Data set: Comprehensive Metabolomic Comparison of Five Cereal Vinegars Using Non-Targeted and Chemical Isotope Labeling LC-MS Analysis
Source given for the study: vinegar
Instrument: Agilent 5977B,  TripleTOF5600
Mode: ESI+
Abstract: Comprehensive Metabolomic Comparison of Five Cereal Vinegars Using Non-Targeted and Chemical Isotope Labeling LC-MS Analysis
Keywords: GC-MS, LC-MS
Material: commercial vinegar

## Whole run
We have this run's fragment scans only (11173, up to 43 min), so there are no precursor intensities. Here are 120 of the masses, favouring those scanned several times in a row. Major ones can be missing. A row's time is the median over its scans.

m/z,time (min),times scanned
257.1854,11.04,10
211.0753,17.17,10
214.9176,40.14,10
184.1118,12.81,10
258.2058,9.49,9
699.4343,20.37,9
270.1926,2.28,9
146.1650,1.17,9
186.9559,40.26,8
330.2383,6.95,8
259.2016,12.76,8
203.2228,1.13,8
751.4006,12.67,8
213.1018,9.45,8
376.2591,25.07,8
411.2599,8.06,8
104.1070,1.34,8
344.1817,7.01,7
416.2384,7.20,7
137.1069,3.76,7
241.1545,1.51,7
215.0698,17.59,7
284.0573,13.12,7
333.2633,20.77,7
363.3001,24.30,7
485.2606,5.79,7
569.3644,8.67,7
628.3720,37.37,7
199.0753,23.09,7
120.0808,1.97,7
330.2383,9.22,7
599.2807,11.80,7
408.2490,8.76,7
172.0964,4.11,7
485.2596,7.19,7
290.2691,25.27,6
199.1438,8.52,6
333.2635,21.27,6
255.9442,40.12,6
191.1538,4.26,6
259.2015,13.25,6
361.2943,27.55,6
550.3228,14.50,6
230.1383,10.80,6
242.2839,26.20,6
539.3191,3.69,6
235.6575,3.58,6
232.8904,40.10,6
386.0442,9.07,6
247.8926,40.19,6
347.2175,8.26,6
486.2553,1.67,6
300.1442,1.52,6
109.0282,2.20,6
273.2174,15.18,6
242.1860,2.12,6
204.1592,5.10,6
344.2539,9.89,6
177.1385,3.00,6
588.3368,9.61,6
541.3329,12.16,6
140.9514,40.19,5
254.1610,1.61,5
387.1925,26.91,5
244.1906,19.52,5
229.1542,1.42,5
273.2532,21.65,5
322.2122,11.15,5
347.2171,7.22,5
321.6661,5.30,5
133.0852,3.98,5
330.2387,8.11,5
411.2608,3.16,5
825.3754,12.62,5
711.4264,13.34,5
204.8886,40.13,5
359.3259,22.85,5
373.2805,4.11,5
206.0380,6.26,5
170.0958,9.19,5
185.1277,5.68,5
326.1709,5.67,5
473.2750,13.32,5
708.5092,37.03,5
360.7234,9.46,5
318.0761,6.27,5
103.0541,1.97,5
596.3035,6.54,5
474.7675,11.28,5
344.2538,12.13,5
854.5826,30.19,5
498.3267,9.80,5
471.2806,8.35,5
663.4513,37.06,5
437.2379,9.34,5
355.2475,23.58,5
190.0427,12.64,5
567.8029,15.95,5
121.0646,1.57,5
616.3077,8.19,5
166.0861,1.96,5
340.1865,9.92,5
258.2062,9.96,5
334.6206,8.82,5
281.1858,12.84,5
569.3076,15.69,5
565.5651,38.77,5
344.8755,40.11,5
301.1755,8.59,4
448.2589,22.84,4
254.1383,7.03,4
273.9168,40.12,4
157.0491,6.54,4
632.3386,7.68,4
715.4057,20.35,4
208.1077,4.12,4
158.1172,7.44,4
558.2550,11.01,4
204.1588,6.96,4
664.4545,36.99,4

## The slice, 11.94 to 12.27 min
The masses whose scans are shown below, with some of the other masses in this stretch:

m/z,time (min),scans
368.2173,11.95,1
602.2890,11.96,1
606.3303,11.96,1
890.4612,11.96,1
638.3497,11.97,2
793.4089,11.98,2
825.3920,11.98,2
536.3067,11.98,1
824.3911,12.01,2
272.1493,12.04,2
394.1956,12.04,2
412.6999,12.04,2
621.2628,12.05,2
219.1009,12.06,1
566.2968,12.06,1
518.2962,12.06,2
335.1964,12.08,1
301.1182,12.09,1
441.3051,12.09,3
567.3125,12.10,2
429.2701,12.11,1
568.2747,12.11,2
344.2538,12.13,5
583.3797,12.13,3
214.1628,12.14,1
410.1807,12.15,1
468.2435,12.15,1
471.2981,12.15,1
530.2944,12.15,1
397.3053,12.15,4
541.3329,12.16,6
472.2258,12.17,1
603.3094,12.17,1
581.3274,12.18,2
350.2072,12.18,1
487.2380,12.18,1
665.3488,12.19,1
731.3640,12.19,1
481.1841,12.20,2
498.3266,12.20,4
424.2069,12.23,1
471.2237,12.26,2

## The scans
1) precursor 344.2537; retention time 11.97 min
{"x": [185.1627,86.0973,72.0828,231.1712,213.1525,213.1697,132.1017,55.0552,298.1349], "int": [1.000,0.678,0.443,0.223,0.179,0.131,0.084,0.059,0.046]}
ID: Ion formula C17H34N3O4+; adduct and structure open. A better scan would help confirm this. Much of the strong signal is not assigned to this ion.

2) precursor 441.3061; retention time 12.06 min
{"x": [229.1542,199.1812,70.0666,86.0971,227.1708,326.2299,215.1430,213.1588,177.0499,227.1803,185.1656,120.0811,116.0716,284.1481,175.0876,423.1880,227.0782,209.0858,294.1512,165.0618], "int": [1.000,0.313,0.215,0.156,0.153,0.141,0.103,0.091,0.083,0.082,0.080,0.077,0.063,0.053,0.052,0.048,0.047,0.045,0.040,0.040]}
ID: Ion C22H41N4O5+, likely [M+H]+ of C22H40N4O5; structure open. Estimated probability 0.96.
Peak formulas, by exact mass: 86.0971 C5H12N+ | 116.0716 C5H10NO2+ | 120.0811 C8H10N+ | 175.0876 C10H11N2O+ | 177.0499 C5H9N2O5+ | 185.1656 C10H21N2O+ | 199.1812 C11H23N2O+ | 213.1588 C11H21N2O2+ | 215.1430 C15H19O+ | 227.0782 C8H11N4O4+ | 227.1803 C17H23+ | 229.1542 C11H21N2O3+ | 326.2299 C16H30N4O3+•

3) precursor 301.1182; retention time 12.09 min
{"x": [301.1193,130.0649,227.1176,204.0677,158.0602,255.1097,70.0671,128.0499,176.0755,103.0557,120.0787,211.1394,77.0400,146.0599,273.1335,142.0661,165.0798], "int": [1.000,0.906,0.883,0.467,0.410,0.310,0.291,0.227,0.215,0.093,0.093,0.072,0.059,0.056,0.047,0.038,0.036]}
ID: Ion C16H17N2O4+, likely [M+H]+ of C16H16N2O4; structure open. Estimated probability 0.95.
Peak formulas, by exact mass: 128.0499 C9H6N+ | 130.0649 C9H8N+ | 142.0661 C10H8N+ | 146.0599 C9H8NO+ | 158.0602 C10H8NO+ | 204.0677 C14H8N2+• | 227.1176 C14H15N2O+ (C2H2O3 lost) | 301.1193 C16H17N2O4+ (precursor)

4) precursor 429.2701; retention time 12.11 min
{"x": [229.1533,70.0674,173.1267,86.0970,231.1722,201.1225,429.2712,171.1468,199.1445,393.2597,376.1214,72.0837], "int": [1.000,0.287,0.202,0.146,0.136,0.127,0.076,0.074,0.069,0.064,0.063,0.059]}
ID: Ion C20H37N4O6+, likely [M+H]+ of C20H36N4O6; structure open. Estimated probability 0.96.
Peak formulas, by exact mass: 86.0970 C5H12N+ | 199.1445 C10H19N2O2+ | 201.1225 C9H17N2O3+ | 229.1533 C11H21N2O3+ | 231.1722 C11H23N2O3+ | 429.2712 C20H37N4O6+ (precursor)

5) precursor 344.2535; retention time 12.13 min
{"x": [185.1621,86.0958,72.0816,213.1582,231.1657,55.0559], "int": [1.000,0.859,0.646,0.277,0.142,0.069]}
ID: Best ion formula, uncertain: C17H34N3O4+. This spectrum alone may not be enough to confirm it. Estimated probability 0.54.
Peak formulas, by exact mass: 72.0816 C4H10N+ | 86.0958 C5H12N+

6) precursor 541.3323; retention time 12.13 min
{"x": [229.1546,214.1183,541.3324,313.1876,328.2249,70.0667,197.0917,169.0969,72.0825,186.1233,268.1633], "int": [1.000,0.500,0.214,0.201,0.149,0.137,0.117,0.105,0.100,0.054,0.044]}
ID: Ion C25H45N6O7+, likely [M+H]+ of C25H44N6O7; structure open. Estimated probability 0.99.
Peak formulas, by exact mass: 169.0969 C8H13N2O2+ | 186.1233 C8H16N3O2+ | 197.0917 C9H13N2O3+ | 214.1183 C9H16N3O3+ | 229.1546 C11H21N2O3+ | 313.1876 C14H25N4O4+ | 541.3324 C25H45N6O7+ (precursor)

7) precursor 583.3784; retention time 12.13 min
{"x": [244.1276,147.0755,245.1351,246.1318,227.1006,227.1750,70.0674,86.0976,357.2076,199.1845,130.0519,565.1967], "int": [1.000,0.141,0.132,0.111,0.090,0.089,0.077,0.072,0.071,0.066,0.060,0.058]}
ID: Ion C28H51N6O7+, likely [M+H]+ of C28H50N6O7; structure open. Estimated probability 0.96. Class: Polypeptides.
Structure candidates for C28H50N6O7 [M+H]+, most likely first: CCC(C)C(N)C(=O)NC(C(=O)NC(C(=O)N1CCCC1C(=O)NC(CCC(N)=O)C(=O)O)C(C)CC)C(C)CC (in silico), p=4% | CCC(C)C(NC(=O)C(N)CC(C)C)C(=O)NC(C(=O)N1CCCC1C(=O)NC(CCC(N)=O)C(=O)O)C(C)CC (in silico), p=3% | CC(C)CC(N)C(=O)NC(CC(C)C)C(=O)NC(CC(C)C)C(=O)N1CCCC1C(=O)NC(CCC(N)=O)C(=O)O, p=3% | something else, p=90%
Peak formulas, by exact mass: 86.0976 C5H12N+ | 227.1750 C12H23N2O2+ | 244.1276 C8H16N6O3+• | 245.1351 C8H17N6O3+ | 357.2076 C11H29N6O7+

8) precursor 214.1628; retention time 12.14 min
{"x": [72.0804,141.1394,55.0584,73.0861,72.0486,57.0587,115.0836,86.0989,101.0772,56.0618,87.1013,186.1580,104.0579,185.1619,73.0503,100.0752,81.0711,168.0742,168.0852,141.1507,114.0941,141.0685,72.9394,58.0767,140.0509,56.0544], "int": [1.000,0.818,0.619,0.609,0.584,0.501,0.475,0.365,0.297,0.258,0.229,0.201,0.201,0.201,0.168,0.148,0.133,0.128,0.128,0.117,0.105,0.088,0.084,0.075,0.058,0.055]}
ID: By mass alone: 81.0711 C6H9+, 72.0804 C4H10N+.

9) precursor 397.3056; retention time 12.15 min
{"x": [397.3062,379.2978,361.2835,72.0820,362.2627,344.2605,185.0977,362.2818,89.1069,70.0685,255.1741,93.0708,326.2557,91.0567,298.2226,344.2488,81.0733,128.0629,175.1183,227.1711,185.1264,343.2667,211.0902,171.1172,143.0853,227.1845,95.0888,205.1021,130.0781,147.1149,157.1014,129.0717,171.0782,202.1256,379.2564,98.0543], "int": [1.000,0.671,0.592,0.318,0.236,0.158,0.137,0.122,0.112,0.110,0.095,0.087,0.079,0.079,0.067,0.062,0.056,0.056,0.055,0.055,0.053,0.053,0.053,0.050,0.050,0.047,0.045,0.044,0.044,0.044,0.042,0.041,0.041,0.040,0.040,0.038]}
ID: Ion C22H41N2O4+, likely [M+H]+ of C22H40N2O4; structure open. Estimated probability 0.77.
Peak formulas, by exact mass: 72.0820 C4H10N+ | 89.1069 C4H13N2+ | 93.0708 C7H9+ | 143.0853 C11H11+ | 157.1014 C12H13+ | 171.1172 C13H15+ | 185.0977 C13H13O+ | 205.1021 C16H13+ | 344.2605 C22H34NO2+ (2 H2O + NH3 lost) | 361.2835 C22H37N2O2+ (2 H2O lost) | 379.2978 C22H39N2O3+ (H2O lost) | 397.3062 C22H41N2O4+ (precursor)

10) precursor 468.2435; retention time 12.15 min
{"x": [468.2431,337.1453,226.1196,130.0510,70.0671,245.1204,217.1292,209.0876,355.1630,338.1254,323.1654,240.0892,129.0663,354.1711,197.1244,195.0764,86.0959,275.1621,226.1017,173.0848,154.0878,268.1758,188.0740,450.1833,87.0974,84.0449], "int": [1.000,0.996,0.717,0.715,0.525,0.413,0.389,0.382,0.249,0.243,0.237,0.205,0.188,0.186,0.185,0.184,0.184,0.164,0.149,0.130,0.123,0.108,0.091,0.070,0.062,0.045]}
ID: Best ion formula, uncertain: C21H34N5O7+. Estimated probability 0.54.
Peak formulas, by exact mass: 84.0449 C4H6NO+ | 86.0959 C5H12N+ | 129.0663 C5H9N2O2+ | 130.0510 C5H8NO3+ | 173.0848 C11H11NO+• | 195.0764 C9H11N2O3+ | 197.1244 C5H17N4O4+ | 209.0876 C5H13N4O5+ | 217.1292 C8H17N4O3+ | 226.1196 C10H16N3O3+ | 240.0892 C12H10N5O+ | 245.1204 C18H15N+• | 275.1621 C12H23N2O5+ | 323.1654 C19H21N3O2+• | 338.1254 C16H20NO7+ | 354.1711 C19H22N4O3+• | 355.1630 C15H23N4O6+ | 468.2431 C21H34N5O7+ (precursor)

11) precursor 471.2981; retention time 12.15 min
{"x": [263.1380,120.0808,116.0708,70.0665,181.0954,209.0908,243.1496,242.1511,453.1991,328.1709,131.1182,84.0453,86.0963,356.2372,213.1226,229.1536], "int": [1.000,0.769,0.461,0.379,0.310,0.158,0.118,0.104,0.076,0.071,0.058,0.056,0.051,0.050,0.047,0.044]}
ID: Best ion formula, uncertain: C22H40N5O6+. What was isolated is the M+1 isotope of that ion. Estimated probability 0.68.

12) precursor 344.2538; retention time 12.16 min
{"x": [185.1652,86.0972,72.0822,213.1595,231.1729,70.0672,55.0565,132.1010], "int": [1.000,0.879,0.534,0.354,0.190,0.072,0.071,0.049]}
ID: Ion C17H34N3O4+, likely [M+H]+ of C17H33N3O4; structure open. Estimated probability 0.98. Class: Polypeptides.
Structure candidates for C17H33N3O4 [M+H]+, most likely first: Val-Ile-Ile, CCC(C)C(NC(=O)C(NC(=O)C(N)C(C)C)C(C)CC)C(=O)O, p=6% | Val-Ile-Leu, CCC(C)C(NC(=O)C(N)C(C)C)C(=O)NC(CC(C)C)C(=O)O, p=4% | Val-Leu-Ile, CCC(C)C(NC(=O)C(CC(C)C)NC(=O)C(N)C(C)C)C(=O)O, p=3% | something else, p=87%
Peak formulas, by exact mass: 86.0972 C5H12N+ | 132.1010 C6H14NO2+ | 185.1652 C10H21N2O+ | 213.1595 C11H21N2O2+ | 231.1729 C14H21N3+•

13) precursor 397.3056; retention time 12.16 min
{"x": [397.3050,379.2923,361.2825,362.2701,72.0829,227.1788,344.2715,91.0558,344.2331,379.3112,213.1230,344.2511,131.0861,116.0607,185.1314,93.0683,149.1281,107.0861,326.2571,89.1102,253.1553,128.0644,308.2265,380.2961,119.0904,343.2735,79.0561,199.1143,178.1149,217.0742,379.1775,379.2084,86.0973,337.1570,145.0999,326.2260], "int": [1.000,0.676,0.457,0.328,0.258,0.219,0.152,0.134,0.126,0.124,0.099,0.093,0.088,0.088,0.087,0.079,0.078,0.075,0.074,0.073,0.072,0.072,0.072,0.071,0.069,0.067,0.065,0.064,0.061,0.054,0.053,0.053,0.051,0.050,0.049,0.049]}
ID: Best ion formula, uncertain: C22H41N2O4+. A better scan would help confirm this.

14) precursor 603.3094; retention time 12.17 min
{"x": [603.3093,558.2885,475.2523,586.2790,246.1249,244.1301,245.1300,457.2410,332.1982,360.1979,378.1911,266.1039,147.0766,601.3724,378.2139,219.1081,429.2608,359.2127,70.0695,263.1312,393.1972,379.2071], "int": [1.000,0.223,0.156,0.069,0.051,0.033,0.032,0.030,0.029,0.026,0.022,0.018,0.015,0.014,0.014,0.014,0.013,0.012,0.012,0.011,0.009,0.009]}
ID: Ion C27H44N6NaO8+, likely [M+Na]+ of C27H44N6O8; structure open. Estimated probability 0.92. Class: Polypeptides. Another ion of the same compound would help confirm this.
Peak formulas, by exact mass: 147.0766 C5H11N2O3+ | 558.2885 C26H41N5NaO7+ (CH3NO lost) | 603.3093 C27H44N6NaO8+ (precursor)

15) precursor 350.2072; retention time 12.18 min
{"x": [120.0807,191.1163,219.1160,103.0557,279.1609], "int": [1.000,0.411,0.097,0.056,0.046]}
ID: Ion C18H28N3O4+, likely [M+H]+ of C18H27N3O4; structure open. Estimated probability 0.95.
Structure candidates for C18H27N3O4 [M+H]+, most likely first: Ala-Phe-Leu, CC(C)CC(NC(=O)C(Cc1ccccc1)NC(=O)C(C)N)C(=O)O, p=16% | Ala-Phe-Ile, CCC(C)C(NC(=O)C(Cc1ccccc1)NC(=O)C(C)N)C(=O)O, p=12% | something else, p=72%
Peak formulas, by exact mass: 120.0807 C8H10N+ | 219.1160 C17H15+ | 279.1609 C16H23O4+ (C2H5N3 lost)

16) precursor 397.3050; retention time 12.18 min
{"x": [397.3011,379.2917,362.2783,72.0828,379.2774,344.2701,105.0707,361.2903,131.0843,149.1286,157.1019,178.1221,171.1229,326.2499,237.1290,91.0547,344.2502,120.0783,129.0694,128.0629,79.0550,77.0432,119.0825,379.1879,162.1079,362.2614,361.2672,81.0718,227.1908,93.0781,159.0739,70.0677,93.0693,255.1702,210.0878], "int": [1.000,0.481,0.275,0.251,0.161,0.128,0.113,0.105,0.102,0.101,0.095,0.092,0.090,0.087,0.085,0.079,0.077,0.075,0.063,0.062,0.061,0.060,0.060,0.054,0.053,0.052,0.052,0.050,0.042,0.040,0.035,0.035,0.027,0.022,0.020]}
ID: By mass alone: 157.1019 C12H13+, 105.0707 C8H9+, 91.0547 C7H7+, 79.0550 C6H7+.

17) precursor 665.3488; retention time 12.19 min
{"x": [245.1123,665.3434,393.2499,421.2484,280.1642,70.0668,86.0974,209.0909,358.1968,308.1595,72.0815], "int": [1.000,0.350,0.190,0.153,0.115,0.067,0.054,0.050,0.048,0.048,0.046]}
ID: Ion C31H49N6O10+, likely [M+H]+ of C31H48N6O10; structure open. Estimated probability 0.99. Class: Polypeptides.
Peak formulas, by exact mass: 72.0815 C4H10N+ | 86.0974 C5H12N+ | 358.1968 C16H28N3O6+ | 421.2484 C26H33N2O3+ | 665.3434 C31H49N6O10+ (precursor)

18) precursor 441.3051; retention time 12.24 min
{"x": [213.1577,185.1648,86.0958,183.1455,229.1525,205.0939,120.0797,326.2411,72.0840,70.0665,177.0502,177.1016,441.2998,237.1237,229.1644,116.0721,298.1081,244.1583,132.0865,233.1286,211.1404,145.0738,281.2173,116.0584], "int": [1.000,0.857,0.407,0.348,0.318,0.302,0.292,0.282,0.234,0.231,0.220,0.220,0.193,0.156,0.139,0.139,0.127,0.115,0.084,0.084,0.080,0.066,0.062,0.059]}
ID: Ion formula C22H41N4O5+; adduct and structure open. A better scan would help confirm this.

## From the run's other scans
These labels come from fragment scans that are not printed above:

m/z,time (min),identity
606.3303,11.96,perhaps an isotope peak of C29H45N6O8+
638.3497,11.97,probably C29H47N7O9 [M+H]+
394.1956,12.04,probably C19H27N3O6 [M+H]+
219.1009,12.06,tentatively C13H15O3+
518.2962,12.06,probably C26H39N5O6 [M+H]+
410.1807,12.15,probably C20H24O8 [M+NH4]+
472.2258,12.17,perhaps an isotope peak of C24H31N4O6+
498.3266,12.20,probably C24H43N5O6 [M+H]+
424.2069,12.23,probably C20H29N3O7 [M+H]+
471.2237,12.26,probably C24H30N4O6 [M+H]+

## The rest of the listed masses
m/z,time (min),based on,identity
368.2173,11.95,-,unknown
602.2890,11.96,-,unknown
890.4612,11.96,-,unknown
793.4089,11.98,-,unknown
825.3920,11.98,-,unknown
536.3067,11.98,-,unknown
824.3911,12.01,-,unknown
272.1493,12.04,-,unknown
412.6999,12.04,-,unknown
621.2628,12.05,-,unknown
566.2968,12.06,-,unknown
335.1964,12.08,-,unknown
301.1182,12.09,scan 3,probably C16H16N2O4 [M+H]+
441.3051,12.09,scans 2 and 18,probably C22H40N4O5 [M+H]+
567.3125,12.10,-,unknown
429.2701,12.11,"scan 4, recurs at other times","probably C20H36N4O6 [M+H]+ (perhaps background, or a peak's tail)"
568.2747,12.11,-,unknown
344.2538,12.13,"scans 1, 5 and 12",probably C17H33N3O4 [M+H]+
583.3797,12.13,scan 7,probably C28H50N6O7 [M+H]+
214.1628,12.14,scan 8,unknown
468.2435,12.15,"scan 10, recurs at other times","tentatively C21H34N5O7+ (perhaps background, or a peak's tail)"
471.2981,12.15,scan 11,perhaps an isotope peak of C22H40N5O6+
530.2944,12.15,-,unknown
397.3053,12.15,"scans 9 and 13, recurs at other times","probably C22H40N2O4 [M+H]+ (perhaps background, or a peak's tail)"
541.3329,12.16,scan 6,probably C25H44N6O7 [M+H]+
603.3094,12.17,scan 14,probably C27H44N6O8 [M+Na]+
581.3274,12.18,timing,probably [M+H]+ of the molecule that gives 603.3094 (C27H44N6O8)
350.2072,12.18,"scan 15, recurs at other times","probably C18H27N3O4 [M+H]+ (perhaps background, or a peak's tail)"
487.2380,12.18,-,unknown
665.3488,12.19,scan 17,probably C31H48N6O10 [M+H]+
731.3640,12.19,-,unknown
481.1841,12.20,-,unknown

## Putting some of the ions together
- At 12.17 min, 2 masses probably come from one molecule, C27H44N6O8: 603.3094 [M+Na]+ and 581.3274 [M+H]+.